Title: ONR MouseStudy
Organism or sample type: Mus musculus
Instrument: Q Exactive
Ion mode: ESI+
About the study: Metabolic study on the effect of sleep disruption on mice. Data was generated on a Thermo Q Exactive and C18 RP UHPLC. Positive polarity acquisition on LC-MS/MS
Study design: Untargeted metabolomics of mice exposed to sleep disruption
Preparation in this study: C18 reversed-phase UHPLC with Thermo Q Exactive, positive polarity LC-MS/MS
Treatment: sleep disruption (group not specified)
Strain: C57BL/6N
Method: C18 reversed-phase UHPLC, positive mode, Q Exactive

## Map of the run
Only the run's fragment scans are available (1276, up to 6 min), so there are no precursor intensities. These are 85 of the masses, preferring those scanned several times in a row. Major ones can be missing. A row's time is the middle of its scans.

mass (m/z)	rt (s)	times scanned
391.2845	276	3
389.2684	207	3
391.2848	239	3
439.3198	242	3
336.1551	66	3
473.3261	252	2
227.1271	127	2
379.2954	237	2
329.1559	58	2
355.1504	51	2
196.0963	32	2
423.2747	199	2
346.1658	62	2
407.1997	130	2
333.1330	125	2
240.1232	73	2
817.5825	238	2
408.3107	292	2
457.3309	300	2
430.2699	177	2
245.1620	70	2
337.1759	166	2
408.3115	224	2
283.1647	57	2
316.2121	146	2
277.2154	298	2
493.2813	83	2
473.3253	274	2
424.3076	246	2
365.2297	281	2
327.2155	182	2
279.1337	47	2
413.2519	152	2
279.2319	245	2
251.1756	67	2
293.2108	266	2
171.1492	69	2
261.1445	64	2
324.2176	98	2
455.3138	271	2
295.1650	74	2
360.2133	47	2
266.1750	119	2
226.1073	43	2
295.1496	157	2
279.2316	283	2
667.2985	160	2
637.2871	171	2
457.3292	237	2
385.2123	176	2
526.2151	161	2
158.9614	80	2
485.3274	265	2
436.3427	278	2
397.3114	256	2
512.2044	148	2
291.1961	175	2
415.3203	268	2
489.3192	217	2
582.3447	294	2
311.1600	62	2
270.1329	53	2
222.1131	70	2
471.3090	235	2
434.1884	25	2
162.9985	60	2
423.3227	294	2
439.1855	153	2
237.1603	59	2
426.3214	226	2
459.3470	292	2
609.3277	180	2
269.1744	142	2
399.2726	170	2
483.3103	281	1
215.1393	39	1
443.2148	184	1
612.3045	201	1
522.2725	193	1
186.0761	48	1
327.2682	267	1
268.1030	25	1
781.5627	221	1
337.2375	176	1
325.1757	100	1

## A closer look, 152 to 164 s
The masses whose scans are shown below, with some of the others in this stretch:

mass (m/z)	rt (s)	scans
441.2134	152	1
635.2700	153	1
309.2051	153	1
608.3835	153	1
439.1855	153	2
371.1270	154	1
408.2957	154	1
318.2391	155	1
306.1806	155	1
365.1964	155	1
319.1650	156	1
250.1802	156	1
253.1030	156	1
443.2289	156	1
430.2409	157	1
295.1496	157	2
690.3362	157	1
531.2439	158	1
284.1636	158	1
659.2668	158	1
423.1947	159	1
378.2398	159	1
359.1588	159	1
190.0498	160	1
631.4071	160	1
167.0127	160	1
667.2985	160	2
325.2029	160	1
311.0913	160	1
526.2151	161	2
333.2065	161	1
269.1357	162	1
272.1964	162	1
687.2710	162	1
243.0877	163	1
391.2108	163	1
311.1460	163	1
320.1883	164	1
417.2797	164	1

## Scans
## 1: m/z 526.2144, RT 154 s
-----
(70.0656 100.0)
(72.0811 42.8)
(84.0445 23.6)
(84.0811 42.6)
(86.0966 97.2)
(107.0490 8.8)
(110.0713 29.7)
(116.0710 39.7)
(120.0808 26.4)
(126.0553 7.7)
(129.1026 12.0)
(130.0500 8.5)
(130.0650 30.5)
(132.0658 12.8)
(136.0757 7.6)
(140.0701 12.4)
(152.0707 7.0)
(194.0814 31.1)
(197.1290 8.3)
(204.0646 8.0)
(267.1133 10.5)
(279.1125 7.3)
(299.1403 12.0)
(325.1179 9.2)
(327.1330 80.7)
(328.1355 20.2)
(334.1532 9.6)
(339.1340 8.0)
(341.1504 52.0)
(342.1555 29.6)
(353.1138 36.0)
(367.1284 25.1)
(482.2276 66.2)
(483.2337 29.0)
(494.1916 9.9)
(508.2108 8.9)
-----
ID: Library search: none. No formula scored well. Small ions: 132.0658 C5H10NO3+, 130.0650 C9H8N+, 130.0500 C5H8NO3+, 129.1026 C6H13N2O+, 126.0553 C6H8NO2+, 120.0808 C8H10N+, 116.0710 C5H10NO2+, 110.0713 C5H8N3+, 86.0966 C5H12N+, 84.0811 C5H10N+, 84.0445 C4H6NO+, 72.0811 C4H10N+, 70.0656 C4H8N+. Commonly read as 130.0650 (indole methylene), 120.0808 (phenylalanine immonium), 110.0713 (histidine immonium), though other structures fit.

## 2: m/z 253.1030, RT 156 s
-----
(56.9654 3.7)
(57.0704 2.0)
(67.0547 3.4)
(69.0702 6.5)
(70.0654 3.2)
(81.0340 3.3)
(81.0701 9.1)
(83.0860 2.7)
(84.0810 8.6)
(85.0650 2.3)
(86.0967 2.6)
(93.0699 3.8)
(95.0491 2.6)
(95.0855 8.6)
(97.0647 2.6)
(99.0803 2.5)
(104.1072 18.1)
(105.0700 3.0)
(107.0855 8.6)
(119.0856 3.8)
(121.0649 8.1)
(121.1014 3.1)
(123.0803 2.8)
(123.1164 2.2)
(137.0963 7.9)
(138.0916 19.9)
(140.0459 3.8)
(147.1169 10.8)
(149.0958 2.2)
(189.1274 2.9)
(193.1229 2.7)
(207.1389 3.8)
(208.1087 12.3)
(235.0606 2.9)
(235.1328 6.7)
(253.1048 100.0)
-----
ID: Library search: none. No formula scored well. Small ions: 137.0963 C9H13O+, 123.1164 C9H15+, 107.0855 C8H11+, 95.0855 C7H11+, 93.0699 C7H9+, 85.0650 C5H9O+, 83.0860 C6H11+, 81.0701 C6H9+, 81.0340 C5H5O+, 67.0547 C5H7+, 57.0704 C4H9+.

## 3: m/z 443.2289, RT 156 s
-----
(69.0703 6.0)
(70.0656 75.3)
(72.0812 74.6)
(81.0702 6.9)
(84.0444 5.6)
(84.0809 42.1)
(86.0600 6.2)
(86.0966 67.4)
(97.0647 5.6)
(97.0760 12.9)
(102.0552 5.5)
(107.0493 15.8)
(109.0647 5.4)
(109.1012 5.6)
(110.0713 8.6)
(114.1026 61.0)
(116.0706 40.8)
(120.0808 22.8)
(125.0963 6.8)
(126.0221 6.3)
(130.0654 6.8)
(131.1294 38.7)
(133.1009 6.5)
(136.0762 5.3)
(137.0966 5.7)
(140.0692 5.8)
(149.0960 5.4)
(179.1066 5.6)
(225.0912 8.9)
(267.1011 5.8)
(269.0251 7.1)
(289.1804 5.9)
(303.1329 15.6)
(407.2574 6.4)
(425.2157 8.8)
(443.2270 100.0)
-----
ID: C23H31N4O5+; most likely C23H30N4O5 as [M+H]+. No structure assigned. A better scan would help confirm this. (p = 0.87).
Peak assignments:
  m/z 69.0703 C5H9+
  m/z 70.0656 C4H8N+
  m/z 72.0812 C4H10N+
  m/z 81.0702 C6H9+
  m/z 84.0444 C4H6NO+
  m/z 84.0809 C5H10N+
  m/z 86.0600 C4H8NO+
  m/z 86.0966 C5H12N+
  m/z 97.0647 C6H9O+
  m/z 97.0760 C5H9N2+
  m/z 102.0552 C4H8NO2+
  m/z 107.0493 C7H7O+
  m/z 109.0647 C7H9O+
  m/z 109.1012 C8H13+
  m/z 110.0713 C5H8N3+
  m/z 114.1026 C5H12N3+
  m/z 116.0706 C5H10NO2+
  m/z 120.0808 C8H10N+
  m/z 125.0963 C8H13O+
  m/z 130.0654 C9H8N+
  m/z 131.1294 C5H15N4+
  m/z 136.0762 C8H10NO+
  m/z 137.0966 C9H13O+
  m/z 149.0960 C10H13O+
  m/z 179.1066 C11H15O2+
  m/z 225.0912 C15H13O2+
  m/z 267.1011 C17H15O3+
  m/z 289.1804 C18H25O3+
  m/z 303.1329 C16H19N2O4+
  m/z 443.2270 C23H31N4O5+ (precursor)

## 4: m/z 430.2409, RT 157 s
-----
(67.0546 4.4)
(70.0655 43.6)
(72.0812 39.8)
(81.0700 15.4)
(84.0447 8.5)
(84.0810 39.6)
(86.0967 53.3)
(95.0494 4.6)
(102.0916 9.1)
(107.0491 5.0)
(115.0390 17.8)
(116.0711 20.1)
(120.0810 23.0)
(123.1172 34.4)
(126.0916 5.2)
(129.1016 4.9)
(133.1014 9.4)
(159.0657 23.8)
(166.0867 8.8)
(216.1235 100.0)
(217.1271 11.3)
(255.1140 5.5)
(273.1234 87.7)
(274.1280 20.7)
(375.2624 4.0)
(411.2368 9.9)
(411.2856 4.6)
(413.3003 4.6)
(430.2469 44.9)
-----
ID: Ion formula probably C21H36NO8+. A better scan would help confirm this. (p = 0.55).
Peak assignments:
  m/z 67.0546 C5H7+
  m/z 70.0655 C4H8N+
  m/z 72.0812 C4H10N+
  m/z 81.0700 C6H9+
  m/z 84.0447 C4H6NO+
  m/z 84.0810 C5H10N+
  m/z 86.0967 C5H12N+
  m/z 95.0494 C6H7O+
  m/z 102.0916 C5H12NO+
  m/z 107.0491 C7H7O+
  m/z 115.0390 C5H7O3+
  m/z 116.0711 C5H10NO2+
  m/z 120.0810 C8H10N+
  m/z 123.1172 C9H15+
  m/z 126.0916 C7H12NO+
  m/z 159.0657 C7H11O4+
  m/z 166.0867 C9H12NO2+
  m/z 216.1235 C10H18NO4+
  m/z 430.2469 C21H36NO8+ (precursor)
Structure candidates for C21H35NO8 [M+H]+, most likely first:
  COC(=O)CCC(=O)OCCN1C(C)(C)CC(OC(=O)CCC(=O)OC)CC1(C)C, p=0.34
  something else, p=0.66

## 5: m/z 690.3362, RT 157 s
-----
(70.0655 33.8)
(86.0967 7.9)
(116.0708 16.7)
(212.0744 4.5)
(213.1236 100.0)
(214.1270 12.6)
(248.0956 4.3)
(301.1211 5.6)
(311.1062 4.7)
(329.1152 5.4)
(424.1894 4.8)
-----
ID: C30H52N5O11S+; most likely C30H51N5O11S as [M+H]+. No structure assigned. (p = 0.89).
Peak assignments:
  m/z 70.0655 C4H8N+
  m/z 86.0967 C5H12N+
  m/z 116.0708 C5H10NO2+
  m/z 212.0744 C10H14NO2S+
  m/z 213.1236 C10H17N2O3+
  m/z 424.1894 C20H30N3O5S+
Structure candidates for C30H51N5O11S [M+H]+, most likely first:
  CSCCC(NCC(=O)C(O)C(O)C(O)CO)C(=O)NC(C)C(=O)NC(CC(C)C)C(=O)N1CCCC1C(=O)N1CCCC1C(=O)O (in silico), p=0.20
  something else, p=0.80

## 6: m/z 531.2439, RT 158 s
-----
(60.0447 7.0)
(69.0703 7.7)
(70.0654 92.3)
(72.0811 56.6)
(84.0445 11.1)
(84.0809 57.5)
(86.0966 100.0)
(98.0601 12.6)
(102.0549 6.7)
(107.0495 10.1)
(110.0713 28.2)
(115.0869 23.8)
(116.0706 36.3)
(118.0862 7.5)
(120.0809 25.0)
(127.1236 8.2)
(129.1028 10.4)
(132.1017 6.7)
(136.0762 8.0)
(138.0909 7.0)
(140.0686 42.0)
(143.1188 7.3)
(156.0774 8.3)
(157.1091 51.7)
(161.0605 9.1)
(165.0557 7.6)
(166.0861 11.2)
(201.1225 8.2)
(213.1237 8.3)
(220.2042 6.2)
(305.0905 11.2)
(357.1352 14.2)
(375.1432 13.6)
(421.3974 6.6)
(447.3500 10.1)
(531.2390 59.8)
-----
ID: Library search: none. No formula scored well. Small ions: 143.1188 C7H15N2O+, 136.0762 C8H10NO+, 129.1028 C6H13N2O+, 127.1236 C7H15N2+, 120.0809 C8H10N+, 118.0862 C5H12NO2+, 116.0706 C5H10NO2+, 115.0869 C5H11N2O+, 107.0495 C7H7O+, 102.0549 C4H8NO2+, 86.0966 C5H12N+, 84.0809 C5H10N+, 84.0445 C4H6NO+, 72.0811 C4H10N+, 70.0654 C4H8N+, 69.0703 C5H9+, 60.0447 C2H6NO+. Commonly read as 120.0809 (phenylalanine immonium), 86.0966 (leucine or isoleucine immonium), 84.0809 (lysine or pipecolate immonium), though other structures fit.

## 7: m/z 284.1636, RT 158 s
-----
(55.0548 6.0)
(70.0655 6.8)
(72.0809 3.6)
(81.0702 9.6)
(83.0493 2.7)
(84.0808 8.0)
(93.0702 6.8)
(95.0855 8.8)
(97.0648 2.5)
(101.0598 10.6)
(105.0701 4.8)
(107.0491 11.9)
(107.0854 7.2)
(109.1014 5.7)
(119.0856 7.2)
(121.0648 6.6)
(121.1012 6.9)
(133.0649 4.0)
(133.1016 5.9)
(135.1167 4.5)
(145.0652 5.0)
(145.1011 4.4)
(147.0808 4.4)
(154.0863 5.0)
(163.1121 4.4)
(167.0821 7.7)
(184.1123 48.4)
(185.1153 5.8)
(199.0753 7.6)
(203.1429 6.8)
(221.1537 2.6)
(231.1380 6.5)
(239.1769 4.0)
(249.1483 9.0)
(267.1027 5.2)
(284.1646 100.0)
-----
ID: Ion formula probably C18H22NO2+. A better scan would help confirm this. (p = 0.71).
Peak assignments:
  m/z 55.0548 C4H7+
  m/z 81.0702 C6H9+
  m/z 83.0493 C5H7O+
  m/z 93.0702 C7H9+
  m/z 95.0855 C7H11+
  m/z 97.0648 C6H9O+
  m/z 101.0598 C5H9O2+
  m/z 105.0701 C8H9+
  m/z 107.0491 C7H7O+
  m/z 107.0854 C8H11+
  m/z 109.1014 C8H13+
  m/z 119.0856 C9H11+
  m/z 121.0648 C8H9O+
  m/z 133.0649 C9H9O+
  m/z 135.1167 C10H15+
  m/z 145.0652 C10H9O+
  m/z 145.1011 C11H13+
  m/z 147.0808 C10H11O+
  m/z 154.0863 C8H12NO2+
  m/z 163.1121 C11H15O+
  m/z 184.1123 C13H14N+
  m/z 199.0753 C13H11O2+
  m/z 203.1429 C14H19O+
  m/z 231.1380 C15H19O2+
  m/z 284.1646 C18H22NO2+ (precursor)

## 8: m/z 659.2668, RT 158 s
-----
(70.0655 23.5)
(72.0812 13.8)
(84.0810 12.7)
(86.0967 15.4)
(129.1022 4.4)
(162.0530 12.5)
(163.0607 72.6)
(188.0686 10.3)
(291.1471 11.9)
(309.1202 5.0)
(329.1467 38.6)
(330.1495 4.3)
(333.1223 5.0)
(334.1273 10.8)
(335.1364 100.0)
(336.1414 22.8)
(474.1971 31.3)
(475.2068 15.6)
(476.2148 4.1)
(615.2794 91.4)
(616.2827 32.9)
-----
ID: Ion formula probably C33H40N4NaO9+. (p = 0.74). Likely class: Tetrapyrroles and derivatives.
Peak assignments:
  m/z 70.0655 C4H8N+
  m/z 72.0812 C4H10N+
  m/z 84.0810 C5H10N+
  m/z 86.0967 C5H12N+
  m/z 129.1022 C6H13N2O+
  m/z 162.0530 C7H9NNaO2+
  m/z 188.0686 C9H11NNaO2+
  m/z 291.1471 C17H20N2NaO+
  m/z 474.1971 C22H31N2NaO8+•
  m/z 476.2148 C25H31N3NaO5+
  m/z 615.2794 C32H40N4NaO7+

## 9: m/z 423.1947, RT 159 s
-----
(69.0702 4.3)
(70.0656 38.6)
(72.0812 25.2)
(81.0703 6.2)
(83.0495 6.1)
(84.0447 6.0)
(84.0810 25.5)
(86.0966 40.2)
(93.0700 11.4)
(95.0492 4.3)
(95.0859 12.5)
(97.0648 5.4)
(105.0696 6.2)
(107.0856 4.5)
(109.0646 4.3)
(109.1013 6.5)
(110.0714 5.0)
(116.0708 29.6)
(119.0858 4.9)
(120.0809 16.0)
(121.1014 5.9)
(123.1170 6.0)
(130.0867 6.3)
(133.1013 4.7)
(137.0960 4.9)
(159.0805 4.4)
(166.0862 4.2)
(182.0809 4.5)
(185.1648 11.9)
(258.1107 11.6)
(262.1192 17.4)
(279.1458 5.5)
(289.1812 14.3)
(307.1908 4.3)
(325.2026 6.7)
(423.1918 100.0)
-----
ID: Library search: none. Candidate ion formulas, none certain: C21H31N2O5S+, score 0.33. Small ions: 130.0867 C6H12NO2+, 123.1170 C9H15+, 120.0809 C8H10N+, 119.0858 C9H11+, 116.0708 C5H10NO2+, 109.1013 C8H13+, 107.0856 C8H11+, 105.0696 C8H9+, 95.0859 C7H11+, 93.0700 C7H9+, 86.0966 C5H12N+, 84.0810 C5H10N+, 84.0447 C4H6NO+, 83.0495 C5H7O+, 81.0703 C6H9+, 72.0812 C4H10N+, 70.0656 C4H8N+, 69.0702 C5H9+. Commonly read as 120.0809 (phenylalanine immonium), 86.0966 (leucine or isoleucine immonium), 84.0810 (lysine or pipecolate immonium), though other structures fit.

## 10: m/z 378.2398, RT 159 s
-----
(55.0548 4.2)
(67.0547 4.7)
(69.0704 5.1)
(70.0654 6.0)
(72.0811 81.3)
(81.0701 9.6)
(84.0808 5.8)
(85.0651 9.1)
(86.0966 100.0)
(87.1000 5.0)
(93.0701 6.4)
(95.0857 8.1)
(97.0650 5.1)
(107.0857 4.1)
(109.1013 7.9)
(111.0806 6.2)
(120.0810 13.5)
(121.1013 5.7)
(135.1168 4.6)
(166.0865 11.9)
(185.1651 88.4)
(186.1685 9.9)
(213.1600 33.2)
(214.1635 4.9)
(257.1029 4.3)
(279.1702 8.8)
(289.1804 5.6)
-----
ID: Tentatively Val-Phe-Ile, CCC(C)C(NC(=O)C(Cc1ccccc1)NC(=O)C(N)C(C)C)C(=O)O or a related isomer (C20H31N3O4, [M+H]+). (p = 0.52).
Peak assignments:
  m/z 55.0548 C4H7+
  m/z 67.0547 C5H7+
  m/z 69.0704 C5H9+
  m/z 70.0654 C4H8N+
  m/z 72.0811 C4H10N+
  m/z 81.0701 C6H9+
  m/z 84.0808 C5H10N+
  m/z 85.0651 C5H9O+
  m/z 86.0966 C5H12N+
  m/z 93.0701 C7H9+
  m/z 95.0857 C7H11+
  m/z 97.0650 C6H9O+
  m/z 107.0857 C8H11+
  m/z 109.1013 C8H13+
  m/z 111.0806 C7H11O+
  m/z 120.0810 C8H10N+
  m/z 135.1168 C10H15+
  m/z 166.0865 C9H12NO2+
  m/z 185.1651 C10H21N2O+
  m/z 213.1600 C11H21N2O2+
  m/z 279.1702 C15H23N2O3+
  m/z 289.1804 C18H25O3+

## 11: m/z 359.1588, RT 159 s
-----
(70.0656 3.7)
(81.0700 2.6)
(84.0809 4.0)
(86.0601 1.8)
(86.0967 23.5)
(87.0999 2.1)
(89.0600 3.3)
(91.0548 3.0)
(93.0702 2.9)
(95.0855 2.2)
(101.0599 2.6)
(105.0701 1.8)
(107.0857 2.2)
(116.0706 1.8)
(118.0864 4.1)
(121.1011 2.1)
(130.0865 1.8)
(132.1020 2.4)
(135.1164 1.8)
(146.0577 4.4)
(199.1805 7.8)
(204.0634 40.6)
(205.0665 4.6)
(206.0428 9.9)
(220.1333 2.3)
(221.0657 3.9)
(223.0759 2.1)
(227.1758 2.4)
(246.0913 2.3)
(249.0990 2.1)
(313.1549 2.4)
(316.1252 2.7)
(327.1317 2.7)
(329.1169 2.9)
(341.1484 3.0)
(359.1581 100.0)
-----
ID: Ion formula probably C17H24N2NaO5+. A better scan would help confirm this. (p = 0.78).
Peak assignments:
  m/z 70.0656 C4H8N+
  m/z 81.0700 C6H9+
  m/z 84.0809 C5H10N+
  m/z 86.0601 C4H8NO+
  m/z 86.0967 C5H12N+
  m/z 91.0548 C7H7+
  m/z 93.0702 C7H9+
  m/z 95.0855 C7H11+
  m/z 101.0599 C5H9O2+
  m/z 105.0701 C8H9+
  m/z 107.0857 C8H11+
  m/z 116.0706 C5H10NO2+
  m/z 118.0864 C5H12NO2+
  m/z 130.0865 C6H12NO2+
  m/z 132.1020 C6H14NO2+
  m/z 135.1164 C10H15+
  m/z 146.0577 C7H9NNaO+
  m/z 204.0634 C9H11NNaO3+
  m/z 206.0428 C8H9NNaO4+
  m/z 220.1333 C13H18NO2+
  m/z 223.0759 C15H11O2+
  m/z 327.1317 C16H20N2NaO4+
  m/z 341.1484 C17H22N2NaO4+
  m/z 359.1581 C17H24N2NaO5+ (precursor)

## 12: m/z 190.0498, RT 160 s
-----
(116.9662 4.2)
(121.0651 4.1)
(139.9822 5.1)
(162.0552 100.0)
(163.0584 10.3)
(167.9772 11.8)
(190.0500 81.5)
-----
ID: [M+H]+ of C10H7NO3; best candidate, uncertain: Kynurenic acid, O=C(O)c1cc(=O)c2ccccc2[nH]1. (p = 0.53). Likely class: Quinolines and derivatives.
Peak assignments:
  m/z 162.0552 C9H8NO2+
  m/z 190.0500 C10H8NO3+ (precursor)
Structure candidates for C10H7NO3 [M+H]+, most likely first:
  Kynurenic acid, O=C(O)c1cc(=O)c2ccccc2[nH]1, p=0.53
  8-hydroxy-2-quinolinecarboxylic acid, O=C(O)c1ccc2cccc(O)c2n1, p=0.05
  something else, p=0.42

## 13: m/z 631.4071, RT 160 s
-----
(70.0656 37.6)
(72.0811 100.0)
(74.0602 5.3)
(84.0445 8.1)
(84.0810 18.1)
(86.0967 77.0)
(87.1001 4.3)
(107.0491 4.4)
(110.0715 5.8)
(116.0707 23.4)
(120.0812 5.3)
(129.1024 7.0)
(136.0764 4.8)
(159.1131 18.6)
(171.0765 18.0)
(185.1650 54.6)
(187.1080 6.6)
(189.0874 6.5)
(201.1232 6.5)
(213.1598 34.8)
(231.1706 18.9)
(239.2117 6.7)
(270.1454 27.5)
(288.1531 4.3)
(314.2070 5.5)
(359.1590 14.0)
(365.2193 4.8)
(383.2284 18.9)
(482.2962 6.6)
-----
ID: Tentatively CC(C)CC(N)C(=O)NC(C(=O)NC(C(=O)NC(C(=O)NC(CO)C(=O)NC(CC(C)C)C(=O)O)C(C)C)C(C)O)C(C)C or a related isomer (C29H54N6O9, [M+H]+). (p = 0.51).
Peak assignments:
  m/z 70.0656 C4H8N+
  m/z 72.0811 C4H10N+
  m/z 74.0602 C3H8NO+
  m/z 84.0445 C4H6NO+
  m/z 84.0810 C5H10N+
  m/z 86.0967 C5H12N+
  m/z 107.0491 C7H7O+
  m/z 110.0715 C5H8N3+
  m/z 116.0707 C5H10NO2+
  m/z 120.0812 C8H10N+
  m/z 129.1024 C6H13N2O+
  m/z 136.0764 C8H10NO+
  m/z 159.1131 C7H15N2O2+
  m/z 171.0765 C7H11N2O3+
  m/z 185.1650 C10H21N2O+
  m/z 187.1080 C8H15N2O3+
  m/z 201.1232 C9H17N2O3+
  m/z 213.1598 C11H21N2O2+
  m/z 231.1706 C11H23N2O3+
  m/z 239.2117 C14H27N2O+
  m/z 270.1454 C12H20N3O4+
  m/z 288.1531 C7H22N5O7+
  m/z 314.2070 C15H28N3O4+
  m/z 359.1590 C16H25NO8+•
  m/z 482.2962 C23H40N5O6+

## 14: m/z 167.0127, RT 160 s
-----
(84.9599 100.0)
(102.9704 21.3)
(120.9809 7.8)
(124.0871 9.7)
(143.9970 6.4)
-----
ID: Likely calcium adduct ion: CaC5H7N2O2+. (p = 0.89)

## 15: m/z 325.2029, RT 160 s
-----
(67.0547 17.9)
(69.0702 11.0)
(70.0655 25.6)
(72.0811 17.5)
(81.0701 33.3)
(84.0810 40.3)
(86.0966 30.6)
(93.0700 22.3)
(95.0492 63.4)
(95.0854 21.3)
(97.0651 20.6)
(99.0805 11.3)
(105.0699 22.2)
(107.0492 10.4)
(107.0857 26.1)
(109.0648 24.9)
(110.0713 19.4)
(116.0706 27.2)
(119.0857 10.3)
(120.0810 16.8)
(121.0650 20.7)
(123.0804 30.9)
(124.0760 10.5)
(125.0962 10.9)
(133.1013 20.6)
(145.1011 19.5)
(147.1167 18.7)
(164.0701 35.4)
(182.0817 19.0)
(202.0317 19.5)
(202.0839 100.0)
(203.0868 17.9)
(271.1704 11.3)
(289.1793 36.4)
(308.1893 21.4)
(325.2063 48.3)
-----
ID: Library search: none. No formula scored well. Precursor loses 3 H2O to 271.1704. Small ions: 147.1167 C11H15+, 145.1011 C11H13+, 124.0760 C7H10NO+, 121.0650 C8H9O+, 120.0810 C8H10N+, 119.0857 C9H11+, 116.0706 C5H10NO2+, 107.0857 C8H11+, 105.0699 C8H9+, 97.0651 C6H9O+, 95.0854 C7H11+, 93.0700 C7H9+, 86.0966 C5H12N+, 84.0810 C5H10N+, 81.0701 C6H9+, 72.0811 C4H10N+, 70.0655 C4H8N+, 69.0702 C5H9+, 67.0547 C5H7+. Commonly read as 120.0810 (phenylalanine immonium), 86.0966 (leucine or isoleucine immonium), 84.0810 (lysine or pipecolate immonium), though other structures fit.

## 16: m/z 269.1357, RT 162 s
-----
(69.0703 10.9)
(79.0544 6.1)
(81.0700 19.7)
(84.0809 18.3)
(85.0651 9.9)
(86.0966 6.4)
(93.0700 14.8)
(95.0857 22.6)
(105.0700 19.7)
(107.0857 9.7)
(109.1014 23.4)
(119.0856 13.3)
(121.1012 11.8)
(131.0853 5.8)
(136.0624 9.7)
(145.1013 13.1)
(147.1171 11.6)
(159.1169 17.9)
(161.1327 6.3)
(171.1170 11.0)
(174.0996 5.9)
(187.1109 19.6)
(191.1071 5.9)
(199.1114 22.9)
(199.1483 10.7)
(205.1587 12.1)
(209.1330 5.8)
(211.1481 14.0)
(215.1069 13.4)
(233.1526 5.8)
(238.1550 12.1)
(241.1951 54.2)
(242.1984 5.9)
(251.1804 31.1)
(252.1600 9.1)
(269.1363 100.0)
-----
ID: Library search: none. No formula scored well. Small ions: 171.1170 C13H15+, 159.1169 C12H15+, 145.1013 C11H13+, 131.0853 C10H11+, 119.0856 C9H11+, 109.1014 C8H13+, 107.0857 C8H11+, 105.0700 C8H9+, 95.0857 C7H11+, 93.0700 C7H9+, 86.0966 C5H12N+, 85.0651 C5H9O+, 84.0809 C5H10N+, 81.0700 C6H9+, 79.0544 C6H7+, 69.0703 C5H9+. Commonly read as 84.0809 (lysine or pipecolate immonium), though other structures fit.

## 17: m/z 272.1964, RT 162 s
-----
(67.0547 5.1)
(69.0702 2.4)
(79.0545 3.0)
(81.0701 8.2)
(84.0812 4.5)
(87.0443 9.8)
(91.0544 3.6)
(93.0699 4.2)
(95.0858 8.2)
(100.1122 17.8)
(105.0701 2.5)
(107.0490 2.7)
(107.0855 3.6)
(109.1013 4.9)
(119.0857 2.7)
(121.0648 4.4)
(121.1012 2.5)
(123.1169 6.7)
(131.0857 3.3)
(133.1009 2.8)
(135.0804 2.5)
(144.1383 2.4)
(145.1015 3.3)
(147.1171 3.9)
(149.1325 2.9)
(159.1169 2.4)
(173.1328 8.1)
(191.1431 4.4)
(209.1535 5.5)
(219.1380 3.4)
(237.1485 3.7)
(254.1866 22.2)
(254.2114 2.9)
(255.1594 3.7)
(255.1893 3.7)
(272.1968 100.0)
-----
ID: Ion formula probably C13H26N3O3+. A better scan would help confirm this. (p = 0.81).
Peak assignments:
  m/z 67.0547 C5H7+
  m/z 69.0702 C5H9+
  m/z 79.0545 C6H7+
  m/z 81.0701 C6H9+
  m/z 84.0812 C5H10N+
  m/z 87.0443 C4H7O2+
  m/z 91.0544 C7H7+
  m/z 93.0699 C7H9+
  m/z 95.0858 C7H11+
  m/z 100.1122 C6H14N+
  m/z 105.0701 C8H9+
  m/z 107.0490 C7H7O+
  m/z 107.0855 C8H11+
  m/z 109.1013 C8H13+
  m/z 119.0857 C9H11+
  m/z 121.0648 C8H9O+
  m/z 123.1169 C9H15+
  m/z 131.0857 C10H11+
  m/z 135.0804 C9H11O+
  m/z 144.1383 C8H18NO+
  m/z 145.1015 C11H13+
  m/z 147.1171 C11H15+
  m/z 149.1325 C11H17+
  m/z 159.1169 C12H15+
  m/z 254.1866 C13H24N3O2+
  m/z 272.1968 C13H26N3O3+ (precursor)

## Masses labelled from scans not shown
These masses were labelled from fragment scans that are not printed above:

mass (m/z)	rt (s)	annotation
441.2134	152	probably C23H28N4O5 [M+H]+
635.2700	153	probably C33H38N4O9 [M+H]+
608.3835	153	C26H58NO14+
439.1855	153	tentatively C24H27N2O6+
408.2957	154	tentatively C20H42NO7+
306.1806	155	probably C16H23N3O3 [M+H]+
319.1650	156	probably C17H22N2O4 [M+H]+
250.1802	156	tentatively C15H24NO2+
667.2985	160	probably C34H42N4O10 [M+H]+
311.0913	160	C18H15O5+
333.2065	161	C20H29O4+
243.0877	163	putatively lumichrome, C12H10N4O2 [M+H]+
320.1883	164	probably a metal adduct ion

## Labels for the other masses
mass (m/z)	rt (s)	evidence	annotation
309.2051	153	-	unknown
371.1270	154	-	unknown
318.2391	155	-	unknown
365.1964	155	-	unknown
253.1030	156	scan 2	unknown
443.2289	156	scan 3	probably C23H30N4O5 [M+H]+
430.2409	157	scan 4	tentatively C21H36NO8+
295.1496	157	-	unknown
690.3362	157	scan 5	probably C30H51N5O11S [M+H]+
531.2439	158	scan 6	unknown
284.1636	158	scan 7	tentatively C18H22NO2+
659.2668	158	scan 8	tentatively C33H40N4NaO9+
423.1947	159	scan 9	unknown
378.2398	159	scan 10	tentatively Val-Phe-Ile or an isomer, C20H31N3O4 [M+H]+
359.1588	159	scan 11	tentatively C17H24N2NaO5+
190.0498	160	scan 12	tentatively Kynurenic acid, C10H7NO3 [M+H]+
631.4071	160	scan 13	tentatively CC(C)CC(N)C(=O)NC(C(=O)NC(C(=O)NC(C(=O)NC(CO)C(=O)NC(CC(C)C)C(=O)O)C(C)C)C(C)O)C(C)C or an isomer, C29H54N6O9 [M+H]+
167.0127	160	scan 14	probably a calcium adduct ion
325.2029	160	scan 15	unknown
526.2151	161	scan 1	unknown
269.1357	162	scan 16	unknown
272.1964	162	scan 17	tentatively C13H26N3O3+
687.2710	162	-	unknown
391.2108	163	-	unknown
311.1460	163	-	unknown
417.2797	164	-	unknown